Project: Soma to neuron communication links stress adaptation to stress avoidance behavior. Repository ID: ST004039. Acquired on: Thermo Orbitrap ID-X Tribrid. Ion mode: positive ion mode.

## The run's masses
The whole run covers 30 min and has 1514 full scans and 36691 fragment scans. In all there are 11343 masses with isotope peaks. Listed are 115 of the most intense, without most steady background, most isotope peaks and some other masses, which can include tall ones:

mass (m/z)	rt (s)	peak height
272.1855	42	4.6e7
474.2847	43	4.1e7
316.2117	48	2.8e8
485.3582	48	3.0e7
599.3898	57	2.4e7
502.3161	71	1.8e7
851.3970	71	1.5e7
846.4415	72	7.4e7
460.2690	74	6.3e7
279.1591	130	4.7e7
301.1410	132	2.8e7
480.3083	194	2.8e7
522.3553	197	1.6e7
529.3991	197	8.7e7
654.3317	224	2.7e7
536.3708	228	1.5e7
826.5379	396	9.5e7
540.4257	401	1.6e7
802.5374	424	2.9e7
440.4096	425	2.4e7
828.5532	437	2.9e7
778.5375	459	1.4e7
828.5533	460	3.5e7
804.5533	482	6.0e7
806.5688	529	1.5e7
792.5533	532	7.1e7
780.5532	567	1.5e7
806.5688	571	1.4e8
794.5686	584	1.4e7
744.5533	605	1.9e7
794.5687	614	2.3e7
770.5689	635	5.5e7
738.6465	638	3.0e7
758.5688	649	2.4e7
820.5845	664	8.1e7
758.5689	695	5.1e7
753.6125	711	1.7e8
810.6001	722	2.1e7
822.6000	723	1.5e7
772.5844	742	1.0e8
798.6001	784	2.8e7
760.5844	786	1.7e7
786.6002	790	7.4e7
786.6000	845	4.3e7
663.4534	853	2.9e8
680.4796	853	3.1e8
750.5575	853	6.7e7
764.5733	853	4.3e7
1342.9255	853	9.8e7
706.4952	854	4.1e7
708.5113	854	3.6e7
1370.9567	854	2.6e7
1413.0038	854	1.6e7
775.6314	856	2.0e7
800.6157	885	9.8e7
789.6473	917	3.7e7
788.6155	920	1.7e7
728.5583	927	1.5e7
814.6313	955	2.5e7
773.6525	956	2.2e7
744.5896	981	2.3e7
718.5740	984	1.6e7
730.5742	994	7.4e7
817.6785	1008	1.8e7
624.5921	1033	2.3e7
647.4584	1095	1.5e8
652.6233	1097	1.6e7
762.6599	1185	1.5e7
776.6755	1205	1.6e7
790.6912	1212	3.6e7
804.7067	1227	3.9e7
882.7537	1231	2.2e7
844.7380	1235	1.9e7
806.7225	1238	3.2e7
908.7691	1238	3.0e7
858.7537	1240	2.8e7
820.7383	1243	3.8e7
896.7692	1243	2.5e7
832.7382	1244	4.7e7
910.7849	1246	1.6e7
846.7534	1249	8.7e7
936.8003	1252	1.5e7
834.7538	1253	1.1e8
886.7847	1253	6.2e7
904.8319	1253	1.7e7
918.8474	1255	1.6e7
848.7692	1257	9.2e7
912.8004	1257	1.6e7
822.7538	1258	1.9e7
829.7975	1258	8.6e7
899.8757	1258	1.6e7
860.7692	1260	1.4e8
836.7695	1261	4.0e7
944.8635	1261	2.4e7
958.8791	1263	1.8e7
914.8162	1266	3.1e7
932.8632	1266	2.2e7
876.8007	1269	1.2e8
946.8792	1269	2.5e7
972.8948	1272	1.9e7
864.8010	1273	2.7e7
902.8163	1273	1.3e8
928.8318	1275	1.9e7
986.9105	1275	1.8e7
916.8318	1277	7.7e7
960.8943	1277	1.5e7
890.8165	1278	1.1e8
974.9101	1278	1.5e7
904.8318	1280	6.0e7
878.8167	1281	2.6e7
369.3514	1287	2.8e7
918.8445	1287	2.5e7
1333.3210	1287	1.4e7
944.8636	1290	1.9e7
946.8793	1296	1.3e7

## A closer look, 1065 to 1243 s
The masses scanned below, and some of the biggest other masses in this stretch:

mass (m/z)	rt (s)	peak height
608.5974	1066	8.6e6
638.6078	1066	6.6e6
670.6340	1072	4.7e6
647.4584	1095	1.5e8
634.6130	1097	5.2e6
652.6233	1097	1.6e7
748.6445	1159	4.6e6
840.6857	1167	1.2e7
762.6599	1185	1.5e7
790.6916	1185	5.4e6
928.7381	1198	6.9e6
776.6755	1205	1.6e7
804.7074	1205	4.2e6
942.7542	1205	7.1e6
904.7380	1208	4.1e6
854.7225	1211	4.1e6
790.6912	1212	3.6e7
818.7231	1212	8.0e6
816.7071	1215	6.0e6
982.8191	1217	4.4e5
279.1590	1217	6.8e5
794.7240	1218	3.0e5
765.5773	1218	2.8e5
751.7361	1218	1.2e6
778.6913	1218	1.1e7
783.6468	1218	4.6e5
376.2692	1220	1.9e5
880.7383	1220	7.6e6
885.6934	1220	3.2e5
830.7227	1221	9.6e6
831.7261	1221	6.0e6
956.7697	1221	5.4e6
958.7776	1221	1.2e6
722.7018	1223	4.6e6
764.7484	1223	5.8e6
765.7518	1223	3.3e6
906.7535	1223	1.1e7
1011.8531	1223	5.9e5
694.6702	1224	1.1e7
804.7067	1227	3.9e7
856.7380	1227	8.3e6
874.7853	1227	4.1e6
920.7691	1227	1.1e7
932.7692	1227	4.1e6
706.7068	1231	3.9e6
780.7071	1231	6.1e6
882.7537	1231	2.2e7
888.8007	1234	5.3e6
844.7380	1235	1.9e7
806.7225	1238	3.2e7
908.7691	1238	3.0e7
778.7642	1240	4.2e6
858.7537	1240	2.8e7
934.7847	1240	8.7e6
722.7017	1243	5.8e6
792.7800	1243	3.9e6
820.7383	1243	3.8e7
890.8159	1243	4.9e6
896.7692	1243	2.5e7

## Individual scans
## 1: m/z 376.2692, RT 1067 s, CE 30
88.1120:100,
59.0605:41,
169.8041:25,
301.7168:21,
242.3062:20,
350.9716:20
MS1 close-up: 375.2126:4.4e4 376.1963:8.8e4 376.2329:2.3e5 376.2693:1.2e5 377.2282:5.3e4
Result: Best ion formula, uncertain: C19H38NO6+. A better scan would help confirm this. Some main peaks are unassigned, so the spectrum may be mixed. The spectrum may be mixed.

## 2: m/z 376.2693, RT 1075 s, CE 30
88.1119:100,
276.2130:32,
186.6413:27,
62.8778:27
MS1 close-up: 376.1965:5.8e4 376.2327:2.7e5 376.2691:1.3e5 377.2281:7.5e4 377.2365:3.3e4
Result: Best ion formula, uncertain: C19H38NO6+. A better scan would help confirm this. The spectrum may be mixed.

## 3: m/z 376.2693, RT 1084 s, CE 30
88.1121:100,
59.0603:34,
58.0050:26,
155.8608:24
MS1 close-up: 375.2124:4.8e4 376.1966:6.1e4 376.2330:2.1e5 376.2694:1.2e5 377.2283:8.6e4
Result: Best ion formula, uncertain: C19H38NO6+. A better scan would help confirm this. The spectrum may be mixed.

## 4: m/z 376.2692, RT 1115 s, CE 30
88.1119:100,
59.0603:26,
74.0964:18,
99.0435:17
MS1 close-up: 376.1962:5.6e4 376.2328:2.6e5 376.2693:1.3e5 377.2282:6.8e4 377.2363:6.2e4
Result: Composition C19H38NO6+; not identified further. A better scan would help confirm this. The spectrum may be mixed.

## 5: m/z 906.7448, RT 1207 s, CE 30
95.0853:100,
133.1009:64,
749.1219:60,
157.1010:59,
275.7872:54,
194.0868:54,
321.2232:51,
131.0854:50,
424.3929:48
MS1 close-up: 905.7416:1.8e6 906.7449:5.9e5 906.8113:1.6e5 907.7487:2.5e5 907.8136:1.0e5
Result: Best ion formula, uncertain: C58H98NO6+. What was isolated is the M+2 isotope of that ion.

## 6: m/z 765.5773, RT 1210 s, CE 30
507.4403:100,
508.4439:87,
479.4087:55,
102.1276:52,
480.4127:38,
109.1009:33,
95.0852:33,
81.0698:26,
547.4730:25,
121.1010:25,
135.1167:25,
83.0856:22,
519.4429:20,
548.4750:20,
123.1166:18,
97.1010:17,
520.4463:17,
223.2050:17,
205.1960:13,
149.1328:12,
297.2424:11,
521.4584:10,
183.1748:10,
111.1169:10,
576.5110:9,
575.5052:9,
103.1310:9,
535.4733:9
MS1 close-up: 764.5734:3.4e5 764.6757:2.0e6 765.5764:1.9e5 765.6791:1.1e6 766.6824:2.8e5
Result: Fragments with one fitting formula: 121.1010 C9H13+, 109.1009 C8H13+, 102.1276 C6H16N+, 95.0852 C7H11+, 81.0698 C6H9+. No formula scored well. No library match. The spectrum may be mixed.

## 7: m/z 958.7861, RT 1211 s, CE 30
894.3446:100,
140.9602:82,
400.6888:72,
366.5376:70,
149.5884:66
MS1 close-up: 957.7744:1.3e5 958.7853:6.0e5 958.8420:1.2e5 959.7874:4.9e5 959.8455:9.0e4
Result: Best ion formula, uncertain: C62H104NO6+. A better scan would help confirm this. Some main peaks are unassigned, so the spectrum may be mixed.

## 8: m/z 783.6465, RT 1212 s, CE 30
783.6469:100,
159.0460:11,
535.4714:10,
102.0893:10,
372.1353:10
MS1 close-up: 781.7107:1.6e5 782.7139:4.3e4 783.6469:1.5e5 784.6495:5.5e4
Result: Composition C48H88NaO6+; not identified further. A better scan would help confirm this.

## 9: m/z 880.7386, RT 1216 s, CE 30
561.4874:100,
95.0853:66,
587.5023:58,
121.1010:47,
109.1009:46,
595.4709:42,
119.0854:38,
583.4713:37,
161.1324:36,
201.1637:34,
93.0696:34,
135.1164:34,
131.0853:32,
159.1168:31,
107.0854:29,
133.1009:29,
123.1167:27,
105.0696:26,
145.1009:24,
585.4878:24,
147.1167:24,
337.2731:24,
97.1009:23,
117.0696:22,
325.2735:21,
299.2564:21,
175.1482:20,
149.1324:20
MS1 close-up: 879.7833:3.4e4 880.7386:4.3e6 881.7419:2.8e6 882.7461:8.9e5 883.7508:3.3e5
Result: Peaks explained: 595.4709 C39H63O4+, 587.5023 C38H67O4+, 561.4874 C36H65O4+, 121.1010 C9H13+, 109.1009 C8H13+, 95.0853 C7H11+. Level 3: TG 53:7 | C56H94O6 | [M+NH4]+. Only the total of carbons and double bonds is known.

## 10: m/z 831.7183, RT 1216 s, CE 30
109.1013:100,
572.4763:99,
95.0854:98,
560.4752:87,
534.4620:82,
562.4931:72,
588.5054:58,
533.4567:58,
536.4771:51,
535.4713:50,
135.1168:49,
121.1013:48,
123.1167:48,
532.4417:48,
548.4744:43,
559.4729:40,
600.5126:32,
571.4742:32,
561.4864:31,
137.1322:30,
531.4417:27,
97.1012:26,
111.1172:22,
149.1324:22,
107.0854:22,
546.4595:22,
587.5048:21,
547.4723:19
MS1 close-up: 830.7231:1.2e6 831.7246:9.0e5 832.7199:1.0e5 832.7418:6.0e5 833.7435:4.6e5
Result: Best ion formula, uncertain: C51H95N2O6+. Another ion of the same compound would help confirm this.

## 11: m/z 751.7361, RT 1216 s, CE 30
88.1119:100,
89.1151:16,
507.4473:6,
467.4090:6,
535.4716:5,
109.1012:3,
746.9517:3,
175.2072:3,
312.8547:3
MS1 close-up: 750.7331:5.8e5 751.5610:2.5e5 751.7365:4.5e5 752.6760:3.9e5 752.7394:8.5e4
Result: Best ion formula, uncertain: C48H96NO4+. What was isolated is the M+1 isotope of that ion.

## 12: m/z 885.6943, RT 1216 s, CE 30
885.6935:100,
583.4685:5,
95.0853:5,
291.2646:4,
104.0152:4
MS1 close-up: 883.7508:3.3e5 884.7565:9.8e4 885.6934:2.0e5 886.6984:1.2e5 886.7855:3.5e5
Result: Elutes with scan 9, and the two masses fit one molecule, C56H94O6, as [M+NH4]+ there and [M+Na]+ here. The ion is then C56H94NaO6+.

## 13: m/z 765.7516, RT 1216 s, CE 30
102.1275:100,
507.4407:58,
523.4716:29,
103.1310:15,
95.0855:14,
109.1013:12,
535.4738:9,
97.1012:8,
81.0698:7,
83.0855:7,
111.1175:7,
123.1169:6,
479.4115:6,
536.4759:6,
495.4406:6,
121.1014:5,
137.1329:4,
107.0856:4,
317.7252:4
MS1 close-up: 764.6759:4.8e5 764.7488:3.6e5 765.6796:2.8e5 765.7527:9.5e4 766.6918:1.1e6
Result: Fragments with one fitting formula: 109.1013 C8H13+, 102.1275 C6H16N+, 97.1012 C7H13+, 95.0855 C7H11+, 81.0698 C6H9+. No formula scored well. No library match. The spectrum may be mixed.

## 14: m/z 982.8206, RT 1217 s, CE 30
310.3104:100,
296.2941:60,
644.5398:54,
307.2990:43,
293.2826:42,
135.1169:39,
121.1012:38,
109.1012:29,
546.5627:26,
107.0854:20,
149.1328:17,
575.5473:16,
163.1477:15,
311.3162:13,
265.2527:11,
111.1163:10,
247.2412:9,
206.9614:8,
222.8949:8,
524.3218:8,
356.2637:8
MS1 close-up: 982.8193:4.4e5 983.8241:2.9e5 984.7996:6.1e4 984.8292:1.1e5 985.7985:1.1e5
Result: Fragments with one fitting formula: 163.1477 C12H19+, 135.1169 C10H15+, 121.1012 C9H13+, 109.1012 C8H13+, 107.0854 C8H11+. No formula scored well. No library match.

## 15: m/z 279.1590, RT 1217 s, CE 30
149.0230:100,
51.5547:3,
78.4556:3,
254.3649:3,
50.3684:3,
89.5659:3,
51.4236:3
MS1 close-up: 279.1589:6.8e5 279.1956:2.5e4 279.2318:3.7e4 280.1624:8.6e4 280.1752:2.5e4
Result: Composition C16H23O4+; not identified further. A better scan would help confirm this.
Structure candidates for C16H22O4 [M+H]+, most likely first: Dibutyl phthalate, CCCCOC(=O)c1ccccc1C(=O)OCCCC, p=0.23; Diisobutyl phthalate, CC(C)COC(=O)c1ccccc1C(=O)OCC(C)C, p=0.04; Octyl hydrogen phthalate, CCCCCCCCOC(=O)c1ccccc1C(=O)O, p=0.04; none of these, p=0.69

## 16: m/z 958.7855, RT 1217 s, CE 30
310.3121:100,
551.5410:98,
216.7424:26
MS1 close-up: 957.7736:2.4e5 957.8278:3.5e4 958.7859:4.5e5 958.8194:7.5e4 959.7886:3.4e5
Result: Composition C62H104NO6+; not identified further. A better scan would help confirm this.

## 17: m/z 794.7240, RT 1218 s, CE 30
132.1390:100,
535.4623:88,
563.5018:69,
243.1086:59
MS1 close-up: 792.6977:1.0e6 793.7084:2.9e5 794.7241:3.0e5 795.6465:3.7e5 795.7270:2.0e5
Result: Best ion formula, uncertain: C49H96NO6+. A better scan would help confirm this.

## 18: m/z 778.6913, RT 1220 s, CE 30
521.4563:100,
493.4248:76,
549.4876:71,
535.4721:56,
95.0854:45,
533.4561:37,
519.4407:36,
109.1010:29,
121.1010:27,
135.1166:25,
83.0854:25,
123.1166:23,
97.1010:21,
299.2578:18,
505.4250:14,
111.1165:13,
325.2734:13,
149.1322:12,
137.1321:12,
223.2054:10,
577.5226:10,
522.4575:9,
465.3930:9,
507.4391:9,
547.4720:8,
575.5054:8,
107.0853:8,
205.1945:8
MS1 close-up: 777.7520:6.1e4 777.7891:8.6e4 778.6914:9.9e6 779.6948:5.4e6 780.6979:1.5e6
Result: [M+NH4]+ of TG 45:2, C48H88O6 (rule-based lipid annotation).

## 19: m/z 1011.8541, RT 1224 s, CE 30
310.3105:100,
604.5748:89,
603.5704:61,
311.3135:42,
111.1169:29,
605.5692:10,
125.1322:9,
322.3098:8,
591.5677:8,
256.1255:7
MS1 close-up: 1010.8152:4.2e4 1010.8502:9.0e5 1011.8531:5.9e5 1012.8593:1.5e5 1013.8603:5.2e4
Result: Fragments with one fitting formula: 125.1322 C9H17+, 111.1169 C8H15+. No formula scored well. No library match.

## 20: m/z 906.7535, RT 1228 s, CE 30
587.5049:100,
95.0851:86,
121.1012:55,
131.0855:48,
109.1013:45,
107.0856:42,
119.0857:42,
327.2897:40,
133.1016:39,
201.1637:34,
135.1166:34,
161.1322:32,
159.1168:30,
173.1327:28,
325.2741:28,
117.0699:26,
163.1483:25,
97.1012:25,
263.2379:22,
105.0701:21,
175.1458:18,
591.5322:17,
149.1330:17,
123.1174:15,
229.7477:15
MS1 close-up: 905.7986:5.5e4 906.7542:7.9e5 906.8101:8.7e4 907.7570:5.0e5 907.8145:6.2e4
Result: Composition C58H100NO6+; not identified further. Class: Glycerolipids.

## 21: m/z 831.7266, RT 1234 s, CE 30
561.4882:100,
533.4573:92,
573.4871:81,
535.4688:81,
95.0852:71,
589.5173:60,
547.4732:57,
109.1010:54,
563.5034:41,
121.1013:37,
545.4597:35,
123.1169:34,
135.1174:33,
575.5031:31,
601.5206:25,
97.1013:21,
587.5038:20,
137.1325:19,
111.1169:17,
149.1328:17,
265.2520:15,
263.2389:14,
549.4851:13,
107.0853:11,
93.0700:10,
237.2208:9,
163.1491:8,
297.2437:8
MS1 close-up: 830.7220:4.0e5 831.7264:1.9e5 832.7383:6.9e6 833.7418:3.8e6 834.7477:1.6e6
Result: Best ion formula, uncertain: C52H96NO6+.

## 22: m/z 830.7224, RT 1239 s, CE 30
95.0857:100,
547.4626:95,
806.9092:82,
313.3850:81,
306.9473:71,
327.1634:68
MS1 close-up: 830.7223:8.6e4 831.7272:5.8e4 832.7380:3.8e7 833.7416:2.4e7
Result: Best ion formula, uncertain: C52H96NO6+.

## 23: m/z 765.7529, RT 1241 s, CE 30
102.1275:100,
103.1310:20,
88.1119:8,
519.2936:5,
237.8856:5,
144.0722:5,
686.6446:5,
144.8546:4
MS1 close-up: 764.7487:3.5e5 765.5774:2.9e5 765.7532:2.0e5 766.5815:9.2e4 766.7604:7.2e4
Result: Best ion formula, uncertain: C49H98NO4+. What was isolated is the M+1 isotope of that ion. The spectrum may be mixed.

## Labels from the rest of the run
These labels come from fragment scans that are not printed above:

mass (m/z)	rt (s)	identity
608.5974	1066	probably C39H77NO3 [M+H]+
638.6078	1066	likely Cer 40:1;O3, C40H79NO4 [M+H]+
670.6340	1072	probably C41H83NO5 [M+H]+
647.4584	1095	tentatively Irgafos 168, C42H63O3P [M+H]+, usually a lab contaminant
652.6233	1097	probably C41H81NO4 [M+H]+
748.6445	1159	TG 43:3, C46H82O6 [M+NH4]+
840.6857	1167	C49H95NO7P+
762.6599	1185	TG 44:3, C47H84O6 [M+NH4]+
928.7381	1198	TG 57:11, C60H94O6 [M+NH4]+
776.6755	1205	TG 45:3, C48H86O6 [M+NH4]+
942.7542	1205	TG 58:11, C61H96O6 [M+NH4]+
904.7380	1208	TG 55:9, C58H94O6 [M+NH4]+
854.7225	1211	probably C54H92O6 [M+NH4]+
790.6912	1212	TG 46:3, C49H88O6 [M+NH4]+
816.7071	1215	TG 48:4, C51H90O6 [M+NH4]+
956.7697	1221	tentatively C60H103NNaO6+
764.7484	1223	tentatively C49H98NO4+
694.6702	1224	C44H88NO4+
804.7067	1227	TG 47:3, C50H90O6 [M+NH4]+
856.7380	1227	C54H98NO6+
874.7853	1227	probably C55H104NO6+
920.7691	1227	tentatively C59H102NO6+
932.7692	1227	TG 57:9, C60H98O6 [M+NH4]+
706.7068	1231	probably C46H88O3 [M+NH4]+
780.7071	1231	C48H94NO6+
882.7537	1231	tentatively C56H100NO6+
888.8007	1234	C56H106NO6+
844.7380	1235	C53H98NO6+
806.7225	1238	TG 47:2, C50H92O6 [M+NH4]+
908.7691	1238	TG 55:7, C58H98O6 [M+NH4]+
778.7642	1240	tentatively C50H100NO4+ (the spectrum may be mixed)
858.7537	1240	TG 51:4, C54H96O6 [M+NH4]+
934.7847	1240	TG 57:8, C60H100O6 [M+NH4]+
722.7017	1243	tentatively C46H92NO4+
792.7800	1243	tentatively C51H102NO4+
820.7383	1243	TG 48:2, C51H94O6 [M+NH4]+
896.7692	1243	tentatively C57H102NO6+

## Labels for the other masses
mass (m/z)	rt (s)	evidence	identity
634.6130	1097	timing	probably [M+H-H2O]+ of the molecule that gives 652.6233 (C41H81NO4)
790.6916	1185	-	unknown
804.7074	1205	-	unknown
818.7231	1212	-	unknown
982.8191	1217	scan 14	unknown
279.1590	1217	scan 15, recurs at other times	probably C16H23O4+ (perhaps background, or a peak's tail)
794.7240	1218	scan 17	tentatively C49H96NO6+
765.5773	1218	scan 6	unknown
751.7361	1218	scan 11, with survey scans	probably an isotope peak of 750.7329
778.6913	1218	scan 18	TG 45:2, C48H88O6 [M+NH4]+
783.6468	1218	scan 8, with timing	probably [M+Na]+ of the molecule that gives 778.6913 (TG 45:2)
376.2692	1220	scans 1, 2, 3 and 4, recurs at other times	tentatively C19H38NO6+ (the spectrum may be mixed) (perhaps background, or a peak's tail)
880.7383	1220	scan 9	TG 53:7, C56H94O6 [M+NH4]+
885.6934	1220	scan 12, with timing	probably [M+Na]+ of the molecule that gives 880.7383 (TG 53:7)
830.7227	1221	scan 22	tentatively C52H96NO6+
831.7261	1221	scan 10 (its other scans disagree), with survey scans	probably an isotope peak of 830.7227, and not the ion that its scan alone suggests
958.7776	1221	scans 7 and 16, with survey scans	probably an isotope peak of 956.7697, and not the ion that its scan alone suggests
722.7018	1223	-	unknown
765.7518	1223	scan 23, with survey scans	probably an isotope peak of 764.7484
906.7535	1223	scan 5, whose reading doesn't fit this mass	unknown
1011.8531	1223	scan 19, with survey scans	probably an isotope peak of 1010.8498
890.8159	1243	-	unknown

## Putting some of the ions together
- At 1097 s, 2 masses probably come from one molecule, C41H81NO4: 652.6233 [M+H]+ and 634.6130 [M+H-H2O]+.
- At 1218 s, 2 masses probably come from one molecule, TG 45:2 (C48H88O6): 778.6913 [M+NH4]+ and 783.6468 [M+Na]+.
- At 1220 s, 2 masses probably come from one molecule, TG 53:7 (C56H94O6): 880.7383 [M+NH4]+ and 885.6934 [M+Na]+.